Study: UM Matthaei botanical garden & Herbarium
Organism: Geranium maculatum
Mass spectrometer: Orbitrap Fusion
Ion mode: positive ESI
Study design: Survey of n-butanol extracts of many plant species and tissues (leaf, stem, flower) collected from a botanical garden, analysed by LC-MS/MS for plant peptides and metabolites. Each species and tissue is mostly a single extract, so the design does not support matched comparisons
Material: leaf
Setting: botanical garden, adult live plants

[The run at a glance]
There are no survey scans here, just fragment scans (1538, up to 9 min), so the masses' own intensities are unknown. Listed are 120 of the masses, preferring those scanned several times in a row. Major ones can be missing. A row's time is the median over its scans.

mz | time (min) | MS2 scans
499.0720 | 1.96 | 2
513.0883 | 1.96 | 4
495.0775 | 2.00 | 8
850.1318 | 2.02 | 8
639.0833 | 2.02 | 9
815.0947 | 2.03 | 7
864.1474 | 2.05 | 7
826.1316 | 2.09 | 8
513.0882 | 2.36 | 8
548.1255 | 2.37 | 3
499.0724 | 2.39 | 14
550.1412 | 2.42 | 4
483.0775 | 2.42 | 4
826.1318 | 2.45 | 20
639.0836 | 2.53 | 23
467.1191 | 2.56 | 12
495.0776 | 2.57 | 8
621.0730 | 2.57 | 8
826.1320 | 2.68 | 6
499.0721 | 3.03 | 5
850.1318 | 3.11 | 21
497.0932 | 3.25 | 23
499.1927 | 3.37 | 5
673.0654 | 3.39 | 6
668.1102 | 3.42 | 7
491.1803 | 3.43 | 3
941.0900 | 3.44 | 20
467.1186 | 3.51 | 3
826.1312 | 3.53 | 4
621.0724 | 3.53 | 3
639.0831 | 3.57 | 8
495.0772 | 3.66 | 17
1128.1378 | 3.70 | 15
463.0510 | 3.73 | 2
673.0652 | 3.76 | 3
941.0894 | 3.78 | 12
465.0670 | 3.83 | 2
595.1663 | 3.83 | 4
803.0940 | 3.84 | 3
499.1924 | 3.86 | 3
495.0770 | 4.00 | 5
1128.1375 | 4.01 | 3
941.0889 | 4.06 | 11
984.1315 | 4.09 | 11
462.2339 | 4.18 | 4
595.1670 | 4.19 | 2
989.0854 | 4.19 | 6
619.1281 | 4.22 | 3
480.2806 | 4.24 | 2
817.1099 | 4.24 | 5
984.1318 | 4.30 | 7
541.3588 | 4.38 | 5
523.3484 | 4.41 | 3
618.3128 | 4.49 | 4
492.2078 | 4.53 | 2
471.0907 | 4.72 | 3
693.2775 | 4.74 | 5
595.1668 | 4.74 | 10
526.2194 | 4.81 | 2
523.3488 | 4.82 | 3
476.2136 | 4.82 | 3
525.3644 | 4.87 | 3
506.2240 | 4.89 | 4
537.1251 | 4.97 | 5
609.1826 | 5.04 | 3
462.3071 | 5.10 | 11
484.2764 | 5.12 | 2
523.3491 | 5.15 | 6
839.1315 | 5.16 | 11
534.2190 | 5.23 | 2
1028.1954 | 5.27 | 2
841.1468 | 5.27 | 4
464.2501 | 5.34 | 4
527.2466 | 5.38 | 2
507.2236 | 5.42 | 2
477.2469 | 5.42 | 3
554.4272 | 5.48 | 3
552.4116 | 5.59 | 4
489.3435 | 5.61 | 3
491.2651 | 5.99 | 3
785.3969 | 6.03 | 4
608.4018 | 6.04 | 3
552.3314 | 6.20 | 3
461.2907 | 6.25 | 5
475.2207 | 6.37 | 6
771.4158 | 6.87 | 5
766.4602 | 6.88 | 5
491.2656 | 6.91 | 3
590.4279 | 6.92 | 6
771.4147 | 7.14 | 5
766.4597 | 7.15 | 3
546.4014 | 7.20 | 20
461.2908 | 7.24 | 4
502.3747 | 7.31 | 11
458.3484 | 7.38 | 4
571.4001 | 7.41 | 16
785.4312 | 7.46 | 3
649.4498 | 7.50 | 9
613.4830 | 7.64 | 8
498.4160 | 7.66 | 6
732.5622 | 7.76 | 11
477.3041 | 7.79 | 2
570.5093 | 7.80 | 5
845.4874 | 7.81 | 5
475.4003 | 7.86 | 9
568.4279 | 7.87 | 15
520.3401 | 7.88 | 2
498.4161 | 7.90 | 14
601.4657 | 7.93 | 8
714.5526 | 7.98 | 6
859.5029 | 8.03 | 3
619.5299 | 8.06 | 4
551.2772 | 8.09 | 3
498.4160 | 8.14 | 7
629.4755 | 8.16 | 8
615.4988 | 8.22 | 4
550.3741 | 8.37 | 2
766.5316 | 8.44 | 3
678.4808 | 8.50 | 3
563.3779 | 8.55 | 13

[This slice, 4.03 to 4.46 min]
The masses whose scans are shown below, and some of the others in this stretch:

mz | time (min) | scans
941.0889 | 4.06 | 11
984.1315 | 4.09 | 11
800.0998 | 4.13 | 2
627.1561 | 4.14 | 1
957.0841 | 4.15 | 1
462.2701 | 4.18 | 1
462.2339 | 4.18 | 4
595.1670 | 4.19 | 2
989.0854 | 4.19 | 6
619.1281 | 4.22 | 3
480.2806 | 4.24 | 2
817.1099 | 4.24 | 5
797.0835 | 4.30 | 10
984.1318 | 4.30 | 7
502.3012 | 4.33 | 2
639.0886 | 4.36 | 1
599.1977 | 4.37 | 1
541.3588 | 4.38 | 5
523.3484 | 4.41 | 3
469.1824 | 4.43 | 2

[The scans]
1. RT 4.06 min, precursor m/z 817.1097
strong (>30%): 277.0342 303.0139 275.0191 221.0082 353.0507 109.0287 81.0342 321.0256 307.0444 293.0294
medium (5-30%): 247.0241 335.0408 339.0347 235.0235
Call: Ion C35H29O23+, likely [M+H]+ of C35H28O23; structure open. Likely class: Tannins.
Peak assignments: 81.0342: C5H5O+ | 109.0287: C6H5O2+ | 235.0235: C11H7O6+ | 247.0241: C12H7O6+ | 275.0191: C13H7O7+ | 277.0342: C13H9O7+ | 293.0294: C13H9O8+ | 307.0444: C14H11O8+ | 321.0256: C14H9O9+ | 335.0408: C15H11O9+ | 339.0347: C14H11O10+ | 353.0507: C15H13O10+

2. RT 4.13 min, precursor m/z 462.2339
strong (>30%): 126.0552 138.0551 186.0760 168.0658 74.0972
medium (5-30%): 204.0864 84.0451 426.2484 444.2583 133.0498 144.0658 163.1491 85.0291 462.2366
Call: Best ion formula, uncertain: C21H36NO10+.
Peak assignments: 74.0972: C4H12N+ | 84.0451: C4H6NO+ | 85.0291: C4H5O2+ | 126.0552: C6H8NO2+ | 133.0498: C5H9O4+ | 138.0551: C7H8NO2+ | 144.0658: C6H10NO3+ | 163.1491: C12H19+ | 168.0658: C8H10NO3+ | 186.0760: C8H12NO4+ | 204.0864: C8H14NO5+ | 462.2366: C21H36NO10+ precursor

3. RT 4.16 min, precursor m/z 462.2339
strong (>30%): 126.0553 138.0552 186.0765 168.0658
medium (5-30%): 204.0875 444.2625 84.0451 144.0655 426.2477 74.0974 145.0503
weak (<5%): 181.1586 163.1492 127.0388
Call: Best ion formula, uncertain: C21H36NO10+.
Peak assignments: 74.0974: C4H12N+ | 84.0451: C4H6NO+ | 126.0553: C6H8NO2+ | 127.0388: C6H7O3+ | 138.0552: C7H8NO2+ | 144.0655: C6H10NO3+ | 145.0503: C6H9O4+ | 163.1492: C12H19+ | 168.0658: C8H10NO3+ | 181.1586: C12H21O+ | 186.0765: C8H12NO4+ | 204.0875: C8H14NO5+

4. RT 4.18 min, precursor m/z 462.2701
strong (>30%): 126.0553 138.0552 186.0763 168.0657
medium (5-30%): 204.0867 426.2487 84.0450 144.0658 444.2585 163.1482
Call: Ion C22H40NO9+, likely [M+H]+ of C22H39NO9; structure open.
Ranked candidates for C22H39NO9 [M+H]+: CC(=O)N(C(=O)CCCCCCCCCCCCC(=O)O)C1C(O)OC(CO)C(O)C1O (in silico): 0.12 | something else: 0.88
Peak assignments: 84.0450: C4H6NO+ | 126.0553: C6H8NO2+ | 138.0552: C7H8NO2+ | 144.0658: C6H10NO3+ | 163.1482: C12H19+ | 168.0657: C8H10NO3+ | 186.0763: C8H12NO4+ | 204.0867: C8H14NO5+ | 426.2487: C22H36NO7+ (2 H2O lost) | 444.2585: C22H38NO8+ (H2O lost)

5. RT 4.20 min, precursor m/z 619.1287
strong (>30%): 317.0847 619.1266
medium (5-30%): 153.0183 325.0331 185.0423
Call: Tentatively Quercetin 3-sambubioside, O=c1c(OC2OC(CO)C(O)C(O)C2OC2OCC(O)C(O)C2O)c(-c2ccc(O)c(O)c2)oc2cc(O)cc(O)c12 or a related isomer (C26H28O16, [M+Na]+). Likely class: Flavonoids.
Ranked candidates for C26H28O16 [M+Na]+: Quercetin 3-sambubioside, O=c1c(OC2OC(CO)C(O)C(O)C2OC2OCC(O)C(O)C2O)c(-c2ccc(O)c(O)c2)oc2cc(O)cc(O)c12: 0.29 | Quercetin-3-O-vicianoside, O=c1c(OC2OC(COC3OCC(O)C(O)C3O)C(O)C(O)C2O)c(-c2ccc(O)c(O)c2)oc2cc(O)cc(O)c12: 0.05 | something else: 0.66
Peak assignments: 153.0183: C7H5O4+ | 185.0423: C6H10NaO5+ | 317.0847: C11H18NaO9+ | 619.1266: C26H28NaO16+ precursor

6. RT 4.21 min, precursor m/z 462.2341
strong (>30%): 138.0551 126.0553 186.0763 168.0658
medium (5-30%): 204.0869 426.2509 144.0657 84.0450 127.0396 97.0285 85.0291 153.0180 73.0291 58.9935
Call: Fragments with one fitting formula: 168.0658 C8H10NO3+, 144.0657 C6H10NO3+, 138.0551 C7H8NO2+, 127.0396 C6H7O3+, 126.0553 C6H8NO2+, 97.0285 C5H5O2+, 85.0291 C4H5O2+, 84.0450 C4H6NO+, 73.0291 C3H5O2+.

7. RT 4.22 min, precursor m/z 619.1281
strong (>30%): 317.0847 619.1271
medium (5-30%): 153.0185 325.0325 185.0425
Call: Tentatively Quercetin 3-sambubioside, O=c1c(OC2OC(CO)C(O)C(O)C2OC2OCC(O)C(O)C2O)c(-c2ccc(O)c(O)c2)oc2cc(O)cc(O)c12 or a related isomer (C26H28O16, [M+Na]+). Likely class: Flavonoids.
Ranked candidates for C26H28O16 [M+Na]+: Quercetin 3-sambubioside, O=c1c(OC2OC(CO)C(O)C(O)C2OC2OCC(O)C(O)C2O)c(-c2ccc(O)c(O)c2)oc2cc(O)cc(O)c12: 0.29 | Quercetin-3-O-vicianoside, O=c1c(OC2OC(COC3OCC(O)C(O)C3O)C(O)C(O)C2O)c(-c2ccc(O)c(O)c2)oc2cc(O)cc(O)c12: 0.05 | something else: 0.66
Peak assignments: 153.0185: C7H5O4+ | 185.0425: C6H10NaO5+ | 317.0847: C11H18NaO9+ | 325.0325: C15H10NaO7+ | 619.1271: C26H28NaO16+ precursor

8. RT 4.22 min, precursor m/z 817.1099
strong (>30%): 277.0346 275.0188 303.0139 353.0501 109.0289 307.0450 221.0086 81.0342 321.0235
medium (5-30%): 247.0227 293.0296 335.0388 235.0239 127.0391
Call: Ion C35H29O23+, likely [M+H]+ of C35H28O23; structure open. Likely class: Tannins.
Peak assignments: 81.0342: C5H5O+ | 109.0289: C6H5O2+ | 127.0391: C6H7O3+ | 235.0239: C11H7O6+ | 247.0227: C12H7O6+ | 275.0188: C13H7O7+ | 277.0346: C13H9O7+ | 293.0296: C13H9O8+ | 307.0450: C14H11O8+ | 321.0235: C14H9O9+ | 335.0388: C15H11O9+ | 353.0501: C15H13O10+

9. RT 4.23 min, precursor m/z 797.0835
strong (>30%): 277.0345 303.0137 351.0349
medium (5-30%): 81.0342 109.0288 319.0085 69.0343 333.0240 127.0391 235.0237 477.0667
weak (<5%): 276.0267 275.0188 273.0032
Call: Ion formula C35H25O22+; adduct and structure open. Likely class: Tannins.
Peak assignments: 69.0343: C4H5O+ | 81.0342: C5H5O+ | 109.0288: C6H5O2+ | 127.0391: C6H7O3+ | 235.0237: C11H7O6+ | 275.0188: C13H7O7+ | 277.0345: C13H9O7+ | 333.0240: C15H9O9+ | 351.0349: C15H11O10+ | 477.0667: C21H17O13+

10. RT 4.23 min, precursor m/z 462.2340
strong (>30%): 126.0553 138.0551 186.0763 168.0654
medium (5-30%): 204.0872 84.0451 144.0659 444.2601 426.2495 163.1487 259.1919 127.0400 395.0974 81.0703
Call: Best ion formula, uncertain: C21H36NO10+.
Peak assignments: 81.0703: C6H9+ | 84.0451: C4H6NO+ | 126.0553: C6H8NO2+ | 127.0400: C6H7O3+ | 138.0551: C7H8NO2+ | 144.0659: C6H10NO3+ | 163.1487: C12H19+ | 168.0654: C8H10NO3+ | 186.0763: C8H12NO4+ | 204.0872: C8H14NO5+ | 259.1919: C14H27O4+

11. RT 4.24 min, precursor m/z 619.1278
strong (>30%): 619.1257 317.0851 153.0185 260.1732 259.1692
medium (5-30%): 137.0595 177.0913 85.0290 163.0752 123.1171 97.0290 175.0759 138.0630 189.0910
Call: Best ion formula, uncertain: C26H28NaO16+. This scan alone may not settle the call.
Ranked candidates for C26H28O16 [M+Na]+: O=c1c(OC2OC(COC3OCC(O)(CO)C3O)C(O)C(O)C2O)c(-c2ccc(O)c(O)c2)oc2cc(O)cc(O)c12: 0.08 | Quercetin 3-sambubioside, O=c1c(OC2OC(CO)C(O)C(O)C2OC2OCC(O)C(O)C2O)c(-c2ccc(O)c(O)c2)oc2cc(O)cc(O)c12: 0.05 | O=c1c(O)c(-c2ccc(O)c(O)c2)oc2cc(OC3OC(CO)C(O)C(OC4OCC(O)C(O)C4O)C3O)cc(O)c12: 0.05 | O=c1c(O)c(-c2ccc(O)c(O)c2)oc2cc(OC3OC(COC4OCC(O)C(O)C4O)C(O)C(O)C3O)cc(O)c12: 0.05 | something else: 0.77
Peak assignments: 85.0290: C4H5O2+ | 97.0290: C5H5O2+ | 123.1171: C9H15+ | 137.0595: C8H9O2+ | 153.0185: C7H5O4+ | 163.0752: C10H11O2+ | 175.0759: C11H11O2+ | 177.0913: C11H13O2+ | 189.0910: C12H13O2+ | 259.1692: C17H23O2+ | 317.0851: C11H18NaO9+ | 619.1257: C26H28NaO16+ precursor

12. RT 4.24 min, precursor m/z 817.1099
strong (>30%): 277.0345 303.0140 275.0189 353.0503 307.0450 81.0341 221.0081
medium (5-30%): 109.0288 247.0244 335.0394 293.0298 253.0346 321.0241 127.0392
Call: Ion C35H29O23+, likely [M+H]+ of C35H28O23; structure open. Likely class: Tannins.
Peak assignments: 81.0341: C5H5O+ | 109.0288: C6H5O2+ | 127.0392: C6H7O3+ | 247.0244: C12H7O6+ | 253.0346: C11H9O7+ | 275.0189: C13H7O7+ | 277.0345: C13H9O7+ | 293.0298: C13H9O8+ | 307.0450: C14H11O8+ | 321.0241: C14H9O9+ | 335.0394: C15H11O9+ | 353.0503: C15H13O10+

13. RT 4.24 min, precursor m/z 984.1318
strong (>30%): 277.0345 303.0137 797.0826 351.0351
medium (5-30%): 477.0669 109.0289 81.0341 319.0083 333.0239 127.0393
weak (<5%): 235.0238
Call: Ion formula C42H34NO27+; adduct and structure open. Likely class: Tannins.
Ranked candidates for C42H30O27 [M+NH4]+: COC(=O)C(=O)CC1C(=O)OC2C3COC(=O)c4cc(O)c(O)c(O)c4-c4c(cc(O)c(O)c4O)C(=O)OC2C(OC(=O)c2cc(O)c(O)c4c2C1C(=O)O4)C(OC(=O)c1cc(O)c(O)c(O)c1)O3: 0.08 | COC(=O)C1(O)C(=O)C2=C3C(=O)OC(C2O)C(C2OC(=O)c4cc(O)c(O)c(O)c4-c4c(cc(O)c(O)c4O)C(=O)OCC2OC(=O)c2cc(O)c(O)c(O)c2)OC(=O)c2cc(O)c(O)c(O)c2C31: 0.04 | something else: 0.88
Peak assignments: 81.0341: C5H5O+ | 109.0289: C6H5O2+ | 127.0393: C6H7O3+ | 235.0238: C11H7O6+ | 277.0345: C13H9O7+ | 333.0239: C15H9O9+ | 351.0351: C15H11O10+ | 477.0669: C21H17O13+ | 797.0826: C35H25O22+ (C7H9NO5 lost)

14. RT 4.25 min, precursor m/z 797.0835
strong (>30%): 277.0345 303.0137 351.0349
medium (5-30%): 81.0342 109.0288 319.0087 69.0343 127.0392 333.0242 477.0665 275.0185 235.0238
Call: Ion formula C35H25O22+; adduct and structure open. Likely class: Tannins.
Peak assignments: 69.0343: C4H5O+ | 81.0342: C5H5O+ | 109.0288: C6H5O2+ | 127.0392: C6H7O3+ | 235.0238: C11H7O6+ | 275.0185: C13H7O7+ | 277.0345: C13H9O7+ | 333.0242: C15H9O9+ | 351.0349: C15H11O10+ | 477.0665: C21H17O13+

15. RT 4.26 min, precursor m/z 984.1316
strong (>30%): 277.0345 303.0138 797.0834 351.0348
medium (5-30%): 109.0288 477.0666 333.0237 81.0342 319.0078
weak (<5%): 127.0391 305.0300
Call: Ion formula C42H34NO27+; adduct and structure open. Likely class: Tannins.
Ranked candidates for C42H30O27 [M+NH4]+: COC(=O)C(=O)CC1C(=O)OC2C3COC(=O)c4cc(O)c(O)c(O)c4-c4c(cc(O)c(O)c4O)C(=O)OC2C(OC(=O)c2cc(O)c(O)c4c2C1C(=O)O4)C(OC(=O)c1cc(O)c(O)c(O)c1)O3: 0.08 | COC(=O)C1(O)C(=O)C2=C3C(=O)OC(C2O)C(C2OC(=O)c4cc(O)c(O)c(O)c4-c4c(cc(O)c(O)c4O)C(=O)OCC2OC(=O)c2cc(O)c(O)c(O)c2)OC(=O)c2cc(O)c(O)c(O)c2C31: 0.04 | something else: 0.88
Peak assignments: 81.0342: C5H5O+ | 109.0288: C6H5O2+ | 127.0391: C6H7O3+ | 277.0345: C13H9O7+ | 305.0300: C14H9O8+ | 333.0237: C15H9O9+ | 351.0348: C15H11O10+ | 477.0666: C21H17O13+ | 797.0834: C35H25O22+ (C7H9NO5 lost)

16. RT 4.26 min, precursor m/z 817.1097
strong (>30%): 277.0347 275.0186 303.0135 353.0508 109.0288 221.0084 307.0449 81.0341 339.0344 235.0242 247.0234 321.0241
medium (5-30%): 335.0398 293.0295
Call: Ion formula C35H29O23+; adduct and structure open. Likely class: Tannins.
Peak assignments: 81.0341: C5H5O+ | 109.0288: C6H5O2+ | 235.0242: C11H7O6+ | 247.0234: C12H7O6+ | 275.0186: C13H7O7+ | 277.0347: C13H9O7+ | 293.0295: C13H9O8+ | 307.0449: C14H11O8+ | 321.0241: C14H9O9+ | 335.0398: C15H11O9+ | 339.0344: C14H11O10+ | 353.0508: C15H13O10+

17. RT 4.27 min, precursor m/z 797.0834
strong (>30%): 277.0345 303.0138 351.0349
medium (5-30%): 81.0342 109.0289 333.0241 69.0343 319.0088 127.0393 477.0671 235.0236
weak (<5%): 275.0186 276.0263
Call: Ion formula C35H25O22+; adduct and structure open. Likely class: Tannins.
Peak assignments: 69.0343: C4H5O+ | 81.0342: C5H5O+ | 109.0289: C6H5O2+ | 127.0393: C6H7O3+ | 235.0236: C11H7O6+ | 275.0186: C13H7O7+ | 277.0345: C13H9O7+ | 333.0241: C15H9O9+ | 351.0349: C15H11O10+ | 477.0671: C21H17O13+

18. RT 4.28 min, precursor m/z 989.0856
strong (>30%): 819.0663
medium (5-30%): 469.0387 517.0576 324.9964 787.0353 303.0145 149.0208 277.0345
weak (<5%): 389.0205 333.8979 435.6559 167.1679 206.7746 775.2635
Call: Ion formula C42H30NaO27+; adduct and structure open. Likely class: Tannins. This ion alone may not settle the call.
Peak assignments: 149.0208: C6H6NaO3+ | 277.0345: C13H9O7+

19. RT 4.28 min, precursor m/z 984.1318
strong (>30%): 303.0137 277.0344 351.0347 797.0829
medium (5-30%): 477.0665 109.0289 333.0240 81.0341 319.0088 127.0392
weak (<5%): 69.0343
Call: Ion formula C42H34NO27+; adduct and structure open. Likely class: Tannins.
Ranked candidates for C42H30O27 [M+NH4]+: COC(=O)C(=O)CC1C(=O)OC2C3COC(=O)c4cc(O)c(O)c(O)c4-c4c(cc(O)c(O)c4O)C(=O)OC2C(OC(=O)c2cc(O)c(O)c4c2C1C(=O)O4)C(OC(=O)c1cc(O)c(O)c(O)c1)O3: 0.08 | COC(=O)C1(O)C(=O)C2=C3C(=O)OC(C2O)C(C2OC(=O)c4cc(O)c(O)c(O)c4-c4c(cc(O)c(O)c4O)C(=O)OCC2OC(=O)c2cc(O)c(O)c(O)c2)OC(=O)c2cc(O)c(O)c(O)c2C31: 0.04 | something else: 0.88
Peak assignments: 69.0343: C4H5O+ | 81.0341: C5H5O+ | 109.0289: C6H5O2+ | 127.0392: C6H7O3+ | 277.0344: C13H9O7+ | 333.0240: C15H9O9+ | 351.0347: C15H11O10+ | 477.0665: C21H17O13+ | 797.0829: C35H25O22+ (C7H9NO5 lost)

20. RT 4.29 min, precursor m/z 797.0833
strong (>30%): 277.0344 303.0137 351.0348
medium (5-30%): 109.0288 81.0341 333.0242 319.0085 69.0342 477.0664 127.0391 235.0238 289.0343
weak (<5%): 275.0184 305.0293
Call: Ion formula C35H25O22+; adduct and structure open. Likely class: Tannins.
Peak assignments: 69.0342: C4H5O+ | 81.0341: C5H5O+ | 109.0288: C6H5O2+ | 127.0391: C6H7O3+ | 235.0238: C11H7O6+ | 275.0184: C13H7O7+ | 277.0344: C13H9O7+ | 289.0343: C14H9O7+ | 305.0293: C14H9O8+ | 333.0242: C15H9O9+ | 351.0348: C15H11O10+ | 477.0664: C21H17O13+

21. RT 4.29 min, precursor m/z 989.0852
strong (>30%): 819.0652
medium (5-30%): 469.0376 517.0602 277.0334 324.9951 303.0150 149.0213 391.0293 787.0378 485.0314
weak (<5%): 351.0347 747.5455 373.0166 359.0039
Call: Ion formula C42H30NaO27+; adduct and structure open. Likely class: Tannins. This ion alone may not settle the call.
Peak assignments: 149.0213: C6H6NaO3+ | 351.0347: C15H11O10+ | 373.0166: C15H10NaO10+ | 469.0376: C20H14NaO12+ | 787.0378: C34H20NaO21+

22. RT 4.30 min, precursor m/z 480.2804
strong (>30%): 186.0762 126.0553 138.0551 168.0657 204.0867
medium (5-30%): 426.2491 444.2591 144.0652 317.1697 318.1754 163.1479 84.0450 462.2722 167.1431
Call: Ion C22H42NO10+, likely [M+H]+ of C22H41NO10; structure open.
Peak assignments: 84.0450: C4H6NO+ | 126.0553: C6H8NO2+ | 138.0551: C7H8NO2+ | 144.0652: C6H10NO3+ | 163.1479: C12H19+ | 167.1431: C11H19O+ | 168.0657: C8H10NO3+ | 186.0762: C8H12NO4+ | 204.0867: C8H14NO5+ | 426.2491: C22H36NO7+ (3 H2O lost) | 444.2591: C22H38NO8+ (2 H2O lost) | 462.2722: C22H40NO9+ (H2O lost)

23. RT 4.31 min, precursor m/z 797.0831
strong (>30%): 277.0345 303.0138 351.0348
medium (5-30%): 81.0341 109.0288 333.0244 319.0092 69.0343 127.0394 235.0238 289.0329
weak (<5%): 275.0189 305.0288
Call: Ion formula C35H25O22+; adduct and structure open. Likely class: Tannins.
Peak assignments: 69.0343: C4H5O+ | 81.0341: C5H5O+ | 109.0288: C6H5O2+ | 127.0394: C6H7O3+ | 235.0238: C11H7O6+ | 275.0189: C13H7O7+ | 277.0345: C13H9O7+ | 305.0288: C14H9O8+ | 333.0244: C15H9O9+ | 351.0348: C15H11O10+

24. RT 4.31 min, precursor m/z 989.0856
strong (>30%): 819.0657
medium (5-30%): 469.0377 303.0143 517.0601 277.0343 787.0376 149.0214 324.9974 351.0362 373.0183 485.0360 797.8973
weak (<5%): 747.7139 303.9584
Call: Ion formula C42H30NaO27+; adduct and structure open. Likely class: Tannins. This ion alone may not settle the call.
Peak assignments: 149.0214: C6H6NaO3+ | 277.0343: C13H9O7+ | 351.0362: C15H11O10+ | 469.0377: C20H14NaO12+ | 787.0376: C34H20NaO21+

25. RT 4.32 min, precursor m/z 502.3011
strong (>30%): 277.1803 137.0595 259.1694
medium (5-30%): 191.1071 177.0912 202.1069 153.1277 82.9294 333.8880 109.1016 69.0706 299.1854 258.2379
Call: Best ion formula, uncertain: C23H45NNaO9+. This ion alone may not settle the call.
Peak assignments: 69.0706: C5H9+ | 109.1016: C8H13+ | 137.0595: C8H9O2+ | 153.1277: C10H17O+ | 177.0912: C11H13O2+ | 191.1071: C12H15O2+ | 202.1069: C9H16NO4+ | 259.1694: C17H23O2+ | 299.1854: C16H27O5+

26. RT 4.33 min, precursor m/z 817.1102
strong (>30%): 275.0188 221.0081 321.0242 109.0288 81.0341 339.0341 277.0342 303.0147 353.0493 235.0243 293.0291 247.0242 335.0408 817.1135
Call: Ion C35H29O23+, likely [M+H]+ of C35H28O23; structure open. Likely class: Tannins.
Peak assignments: 81.0341: C5H5O+ | 109.0288: C6H5O2+ | 235.0243: C11H7O6+ | 247.0242: C12H7O6+ | 275.0188: C13H7O7+ | 277.0342: C13H9O7+ | 293.0291: C13H9O8+ | 321.0242: C14H9O9+ | 335.0408: C15H11O9+ | 339.0341: C14H11O10+ | 353.0493: C15H13O10+ | 817.1135: C35H29O23+ precursor

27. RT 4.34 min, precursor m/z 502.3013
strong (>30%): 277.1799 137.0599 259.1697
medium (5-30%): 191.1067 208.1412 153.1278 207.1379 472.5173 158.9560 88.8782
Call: Best ion formula, uncertain: C23H45NNaO9+. This ion alone may not settle the call.
Peak assignments: 137.0599: C8H9O2+ | 153.1278: C10H17O+ | 191.1067: C12H15O2+ | 207.1379: C13H19O2+ | 259.1697: C17H23O2+

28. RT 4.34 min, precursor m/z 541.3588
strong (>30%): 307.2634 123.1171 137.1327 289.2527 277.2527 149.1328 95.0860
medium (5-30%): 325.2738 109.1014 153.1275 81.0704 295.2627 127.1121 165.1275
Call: Ion C26H53O11+, likely [M+H]+ of C26H52O11; structure open. This scan alone may not settle the call.
Peak assignments: 81.0704: C6H9+ | 95.0860: C7H11+ | 109.1014: C8H13+ | 123.1171: C9H15+ | 127.1121: C8H15O+ | 137.1327: C10H17+ | 149.1328: C11H17+ | 153.1275: C10H17O+ | 165.1275: C11H17O+ | 277.2527: C19H33O+ | 289.2527: C20H33O+ | 295.2627: C19H35O2+

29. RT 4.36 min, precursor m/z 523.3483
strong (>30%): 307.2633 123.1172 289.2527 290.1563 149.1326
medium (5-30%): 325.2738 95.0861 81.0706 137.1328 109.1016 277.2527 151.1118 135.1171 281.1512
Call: Comes out with scan 28, and together they fit one molecule, C26H52O11, as [M+H]+ there and [M+H-H2O]+ here. From this scan alone: Fragments with one fitting formula: 149.1326 C11H17+, 137.1328 C10H17+, 135.1171 C10H15+, 123.1172 C9H15+, 109.1016 C8H13+, 95.0861 C7H11+, 81.0706 C6H9+. Ranked ion formulas (unconfirmed): C27H47N4O6+ 0.19.

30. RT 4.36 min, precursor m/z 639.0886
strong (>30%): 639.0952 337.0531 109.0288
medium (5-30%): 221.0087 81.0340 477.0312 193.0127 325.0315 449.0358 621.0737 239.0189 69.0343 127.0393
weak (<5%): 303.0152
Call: Fragments with one fitting formula: 127.0393 C6H7O3+, 109.0288 C6H5O2+, 81.0340 C5H5O+, 69.0343 C4H5O+.

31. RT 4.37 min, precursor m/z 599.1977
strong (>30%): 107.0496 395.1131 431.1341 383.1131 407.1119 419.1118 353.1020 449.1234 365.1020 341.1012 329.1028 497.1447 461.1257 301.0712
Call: Tentatively Phloretin + C-Hex, C-Hex, O=C(CCc1ccc(O)cc1)c1c(O)c(C2OC(CO)C(O)C(O)C2O)c(O)c(C2OC(CO)C(O)C(O)C2O)c1O (C27H34O15, [M+H]+). Likely class: Linear 1,3-diarylpropanoids.
Ranked candidates for C27H34O15 [M+H]+: Phloretin + C-Hex, C-Hex, O=C(CCc1ccc(O)cc1)c1c(O)c(C2OC(CO)C(O)C(O)C2O)c(O)c(C2OC(CO)C(O)C(O)C2O)c1O: 0.52 | O=C(CCc1cc(C2OC(CO)C(O)C(O)C2O)c(O)c(C2OC(CO)C(O)C(O)C2O)c1)c1c(O)cc(O)cc1O: 0.03 | something else: 0.45
Peak assignments: 107.0496: C7H7O+ | 301.0712: C16H13O6+ | 329.1028: C18H17O6+ | 341.1012: C19H17O6+ | 419.1118: C24H19O7+ | 431.1341: C22H23O9+ (C5H12O6 lost) | 449.1234: C25H21O8+ | 497.1447: C26H25O10+

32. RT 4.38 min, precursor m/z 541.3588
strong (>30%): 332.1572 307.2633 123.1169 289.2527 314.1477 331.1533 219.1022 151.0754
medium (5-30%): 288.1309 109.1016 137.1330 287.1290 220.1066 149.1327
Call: Ion C26H53O11+, likely [M+H]+ of C26H52O11; structure open. This scan alone may not settle the call.
Peak assignments: 109.1016: C8H13+ | 123.1169: C9H15+ | 137.1330: C10H17+ | 149.1327: C11H17+ | 151.0754: C9H11O2+ | 219.1022: C13H15O3+ | 287.1290: C17H19O4+ | 289.2527: C20H33O+

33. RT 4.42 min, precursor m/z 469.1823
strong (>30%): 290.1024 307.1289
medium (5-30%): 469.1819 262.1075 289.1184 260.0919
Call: Best ion formula, uncertain: C21H29N2O10+. This scan alone may not settle the call.
Peak assignments: 260.0919: C14H14NO4+ | 262.1075: C14H16NO4+ | 289.1184: C15H17N2O4+ (C6H12O6 lost) | 290.1024: C15H16NO5+ (C6H13NO5 lost) | 307.1289: C15H19N2O5+ (C6H10O5 lost) | 469.1819: C21H29N2O10+ precursor

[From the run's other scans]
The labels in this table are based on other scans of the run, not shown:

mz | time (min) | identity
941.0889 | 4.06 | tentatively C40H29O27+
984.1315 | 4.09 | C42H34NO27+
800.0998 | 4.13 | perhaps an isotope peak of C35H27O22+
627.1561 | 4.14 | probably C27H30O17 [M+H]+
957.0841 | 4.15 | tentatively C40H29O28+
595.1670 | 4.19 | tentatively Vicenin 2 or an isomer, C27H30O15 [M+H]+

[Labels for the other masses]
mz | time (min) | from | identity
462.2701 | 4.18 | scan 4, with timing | probably [M+H-H2O]+ of the molecule that gives 480.2806 (C22H41NO10)
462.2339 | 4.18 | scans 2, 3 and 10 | tentatively C21H36NO10+
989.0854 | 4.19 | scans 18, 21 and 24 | probably C42H30NaO27+
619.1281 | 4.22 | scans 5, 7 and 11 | tentatively Quercetin 3-sambubioside or an isomer, C26H28O16 [M+Na]+
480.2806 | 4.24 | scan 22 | probably C22H41NO10 [M+H]+
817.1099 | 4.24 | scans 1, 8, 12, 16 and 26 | probably C35H28O23 [M+H]+
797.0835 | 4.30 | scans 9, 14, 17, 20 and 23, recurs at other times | C35H25O22+ (perhaps background, or a peak's tail)
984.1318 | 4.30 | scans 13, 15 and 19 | C42H34NO27+
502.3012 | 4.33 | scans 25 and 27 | tentatively C23H45NNaO9+
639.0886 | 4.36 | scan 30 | no label
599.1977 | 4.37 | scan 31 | tentatively Phloretin + C-Hex, C-Hex, C27H34O15 [M+H]+
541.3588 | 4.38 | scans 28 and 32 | probably C26H52O11 [M+H]+
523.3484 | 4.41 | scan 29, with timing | probably [M+H-H2O]+ of the molecule that gives 541.3588 (C26H52O11)
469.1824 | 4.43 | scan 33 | tentatively C21H29N2O10+

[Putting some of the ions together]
- At 4.24 min, 2 masses probably come from one molecule, C22H41NO10: 480.2806 [M+H]+ and 462.2701 [M+H-H2O]+.
- At 4.38 min, 2 masses probably come from one molecule, C26H52O11: 541.3588 [M+H]+ and 523.3484 [M+H-H2O]+.